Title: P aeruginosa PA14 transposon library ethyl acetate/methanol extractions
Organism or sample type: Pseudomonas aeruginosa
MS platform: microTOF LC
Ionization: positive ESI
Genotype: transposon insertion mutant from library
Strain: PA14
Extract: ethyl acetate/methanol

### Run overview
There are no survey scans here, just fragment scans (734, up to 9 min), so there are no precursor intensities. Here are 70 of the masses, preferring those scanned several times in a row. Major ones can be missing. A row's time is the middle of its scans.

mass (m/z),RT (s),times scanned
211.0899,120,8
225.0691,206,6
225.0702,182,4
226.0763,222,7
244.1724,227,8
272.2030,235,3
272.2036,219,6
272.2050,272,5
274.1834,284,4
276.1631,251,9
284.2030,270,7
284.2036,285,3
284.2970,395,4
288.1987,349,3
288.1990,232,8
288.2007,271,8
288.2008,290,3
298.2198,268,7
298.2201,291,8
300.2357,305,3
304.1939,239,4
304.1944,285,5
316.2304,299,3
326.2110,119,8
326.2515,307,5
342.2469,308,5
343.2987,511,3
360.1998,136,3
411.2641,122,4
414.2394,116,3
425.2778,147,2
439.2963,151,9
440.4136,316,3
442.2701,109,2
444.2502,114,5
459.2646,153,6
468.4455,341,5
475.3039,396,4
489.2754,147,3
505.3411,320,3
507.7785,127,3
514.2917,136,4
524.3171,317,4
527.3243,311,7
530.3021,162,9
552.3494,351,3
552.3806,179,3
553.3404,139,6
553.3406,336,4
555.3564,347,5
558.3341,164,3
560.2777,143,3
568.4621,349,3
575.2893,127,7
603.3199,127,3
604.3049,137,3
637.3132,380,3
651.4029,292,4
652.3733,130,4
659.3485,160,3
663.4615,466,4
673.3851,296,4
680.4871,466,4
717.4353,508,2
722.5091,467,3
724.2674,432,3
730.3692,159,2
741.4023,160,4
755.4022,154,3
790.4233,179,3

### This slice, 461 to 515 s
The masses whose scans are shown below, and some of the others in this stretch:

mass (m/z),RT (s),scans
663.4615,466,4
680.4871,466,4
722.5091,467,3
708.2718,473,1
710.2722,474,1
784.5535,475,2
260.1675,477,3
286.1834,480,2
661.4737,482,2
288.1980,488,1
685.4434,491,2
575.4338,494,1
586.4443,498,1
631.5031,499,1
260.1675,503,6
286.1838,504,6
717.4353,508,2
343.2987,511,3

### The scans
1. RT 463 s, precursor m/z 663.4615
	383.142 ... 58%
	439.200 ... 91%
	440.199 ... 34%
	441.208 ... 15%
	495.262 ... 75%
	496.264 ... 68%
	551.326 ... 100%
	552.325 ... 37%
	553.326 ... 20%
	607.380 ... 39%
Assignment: Likely Tris(2,4-di-tert-butylphenyl)phosphate, CC(C)(C)c1ccc(OP(=O)(Oc2ccc(C(C)(C)C)cc2C(C)(C)C)Oc2ccc(C(C)(C)C)cc2C(C)(C)C)c(C(C)(C)C)c1 (C42H63O4P, [M+H]+). Estimated probability 0.82. Likely class: Organic phosphoric acids and derivatives.
Assigned peaks: 383.142: C22H24O4P+; 439.200: C26H32O4P+; 495.262: C30H40O4P+; 551.326: C34H48O4P+
Possible structures for C42H63O4P [M+H]+ (probability): Tris(2,4-di-tert-butylphenyl)phosphate, CC(C)(C)c1ccc(OP(=O)(Oc2ccc(C(C)(C)C)cc2C(C)(C)C)Oc2ccc(C(C)(C)C)cc2C(C)(C)C)c(C(C)(C)C)c1 82%; other 18%

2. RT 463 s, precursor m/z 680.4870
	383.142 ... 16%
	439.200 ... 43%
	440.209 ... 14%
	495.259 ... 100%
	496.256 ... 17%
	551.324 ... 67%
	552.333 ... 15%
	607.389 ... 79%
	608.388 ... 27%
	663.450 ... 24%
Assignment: Appears at about the same time as scan 1, and together they fit one molecule, C42H63O4P, as [M+H]+ there and [M+NH4]+ here. That would make the ion C42H67NO4P+.
Assigned peaks: 383.142: C22H24O4P+; 439.200: C26H32O4P+; 496.256: C29H39NO4P+; 551.324: C34H48O4P+; 607.389: C38H56O4P+; 608.388: C37H55NO4P+; 663.450: C42H64O4P+

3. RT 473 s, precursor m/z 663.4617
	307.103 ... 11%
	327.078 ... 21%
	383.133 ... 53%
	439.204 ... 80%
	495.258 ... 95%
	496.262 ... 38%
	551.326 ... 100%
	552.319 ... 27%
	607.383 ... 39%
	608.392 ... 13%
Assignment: Likely Tris(2,4-di-tert-butylphenyl)phosphate, CC(C)(C)c1ccc(OP(=O)(Oc2ccc(C(C)(C)C)cc2C(C)(C)C)Oc2ccc(C(C)(C)C)cc2C(C)(C)C)c(C(C)(C)C)c1 (C42H63O4P, [M+H]+). Much of the strong signal is not assigned to this ion.

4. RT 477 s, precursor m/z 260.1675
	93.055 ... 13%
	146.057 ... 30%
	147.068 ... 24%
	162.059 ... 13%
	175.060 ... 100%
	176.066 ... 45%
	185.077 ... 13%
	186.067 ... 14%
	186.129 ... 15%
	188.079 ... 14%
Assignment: Ion formula probably C16H22NO2+.

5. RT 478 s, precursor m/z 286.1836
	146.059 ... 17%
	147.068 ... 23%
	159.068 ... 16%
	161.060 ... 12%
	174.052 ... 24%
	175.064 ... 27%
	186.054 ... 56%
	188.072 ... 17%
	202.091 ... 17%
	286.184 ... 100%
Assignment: Ion C18H24NO2+, likely [M+H]+ of C18H23NO2; structure open. This scan alone may not settle the call. Estimated probability 0.76.
Assigned peaks: 146.059: C9H8NO+; 161.060: C10H9O2+; 186.054: C11H8NO2+; 188.072: C11H10NO2+; 286.184: precursor
Possible structures for C18H23NO2 [M+H]+ (probability): 1-hydroxy-2-(non-1-en-1-yl)quinolin-4-one, CCCCCCCC=Cc1cc(=O)c2ccccc2n1O 27%; CCCCCCCC=Cc1[nH]c2ccccc2c(=O)c1O (in silico) 5%; other 68%

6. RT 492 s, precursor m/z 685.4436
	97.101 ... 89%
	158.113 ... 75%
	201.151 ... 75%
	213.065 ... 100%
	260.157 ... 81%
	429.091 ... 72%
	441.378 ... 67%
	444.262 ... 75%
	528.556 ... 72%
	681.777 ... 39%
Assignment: Ion formula probably C42H63NaO4P+. This ion alone may not settle the call.

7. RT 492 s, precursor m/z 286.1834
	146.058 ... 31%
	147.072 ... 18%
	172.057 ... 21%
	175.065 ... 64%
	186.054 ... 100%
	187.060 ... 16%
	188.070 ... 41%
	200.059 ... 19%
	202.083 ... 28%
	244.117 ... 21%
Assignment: Ion formula probably C18H24NO2+. This scan alone may not settle the call.

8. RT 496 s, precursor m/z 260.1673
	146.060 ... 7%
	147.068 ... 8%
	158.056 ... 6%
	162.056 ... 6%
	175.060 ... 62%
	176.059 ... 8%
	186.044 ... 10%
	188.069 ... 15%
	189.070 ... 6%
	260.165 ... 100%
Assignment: Ion formula probably C16H22NO2+.

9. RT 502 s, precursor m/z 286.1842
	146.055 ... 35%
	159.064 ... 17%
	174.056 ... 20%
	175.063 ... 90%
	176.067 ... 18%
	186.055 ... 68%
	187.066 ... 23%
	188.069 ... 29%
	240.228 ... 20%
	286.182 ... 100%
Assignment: Ion formula probably C18H24NO2+. This scan alone may not settle the call.

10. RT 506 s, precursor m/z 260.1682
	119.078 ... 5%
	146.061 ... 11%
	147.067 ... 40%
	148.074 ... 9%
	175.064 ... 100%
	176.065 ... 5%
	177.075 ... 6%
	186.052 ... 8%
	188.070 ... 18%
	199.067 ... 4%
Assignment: Ion C16H22NO2+, likely [M+H]+ of C16H21NO2; structure open. Estimated probability 0.77.
Assigned peaks: 146.061: C9H8NO+; 148.074: C9H10NO+; 188.070: C11H10NO2+
Possible structures for C16H21NO2 [M+H]+ (probability): 2-heptyl-3-hydroxy-4(1H)-Quinolone, CCCCCCCc1nc2ccccc2c(O)c1O 38%; other 62%

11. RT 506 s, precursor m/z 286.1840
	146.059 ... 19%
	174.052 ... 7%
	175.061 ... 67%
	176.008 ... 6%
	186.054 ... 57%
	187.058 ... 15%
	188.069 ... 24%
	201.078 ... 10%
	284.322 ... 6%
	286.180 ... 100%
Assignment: Likely calcium adduct ion: CaC15H29NNa+. Estimated probability 0.79.

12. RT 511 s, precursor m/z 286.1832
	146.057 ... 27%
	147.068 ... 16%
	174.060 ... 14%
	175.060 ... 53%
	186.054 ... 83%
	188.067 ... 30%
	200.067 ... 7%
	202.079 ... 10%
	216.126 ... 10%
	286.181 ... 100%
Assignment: Likely calcium adduct ion: CaC15H29NNa+. Estimated probability 0.79.

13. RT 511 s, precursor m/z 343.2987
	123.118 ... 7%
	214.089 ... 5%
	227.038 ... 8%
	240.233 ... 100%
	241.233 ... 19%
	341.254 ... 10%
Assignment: Ion formula probably C19H39N2O3+. Estimated probability 0.71.
Assigned peaks: 123.118: C9H15+; 240.233: C15H30NO+

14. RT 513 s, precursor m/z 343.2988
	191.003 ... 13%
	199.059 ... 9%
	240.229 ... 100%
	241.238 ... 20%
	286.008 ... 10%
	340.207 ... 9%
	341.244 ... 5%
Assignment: Ion formula probably C19H39N2O3+. Estimated probability 0.66.
Assigned peaks: 240.229: C15H30NO+

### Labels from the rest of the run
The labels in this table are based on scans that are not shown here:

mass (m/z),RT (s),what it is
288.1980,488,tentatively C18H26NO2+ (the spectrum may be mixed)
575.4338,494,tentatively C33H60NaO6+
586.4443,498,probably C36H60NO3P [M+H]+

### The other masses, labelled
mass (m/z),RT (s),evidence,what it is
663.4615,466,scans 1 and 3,"likely Tris(2,4-di-tert-butylphenyl)phosphate, C42H63O4P [M+H]+, usually a lab contaminant"
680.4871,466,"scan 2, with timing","probably [M+NH4]+ of the molecule that gives 663.4615 (likely Tris(2,4-di-tert-butylphenyl)phosphate), usually a lab contaminant"
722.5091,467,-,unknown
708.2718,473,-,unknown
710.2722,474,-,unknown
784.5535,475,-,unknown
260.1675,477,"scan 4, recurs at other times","tentatively C16H22NO2+ (perhaps background, or a peak's tail)"
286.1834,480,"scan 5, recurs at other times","probably C18H23NO2 [M+H]+ (perhaps background, or a peak's tail)"
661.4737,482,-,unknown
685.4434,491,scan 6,tentatively C42H63NaO4P+
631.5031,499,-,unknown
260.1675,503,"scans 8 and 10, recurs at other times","probably C16H21NO2 [M+H]+ (perhaps background, or a peak's tail)"
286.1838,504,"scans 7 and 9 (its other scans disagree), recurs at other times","tentatively C18H24NO2+ (perhaps background, or a peak's tail)"
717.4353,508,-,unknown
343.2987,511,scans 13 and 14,tentatively C19H39N2O3+

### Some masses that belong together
- At 466 s, 2 masses probably come from one molecule, likely Tris(2,4-di-tert-butylphenyl)phosphate (C42H63O4P), usually a lab contaminant: 663.4615 [M+H]+ and 680.4871 [M+NH4]+.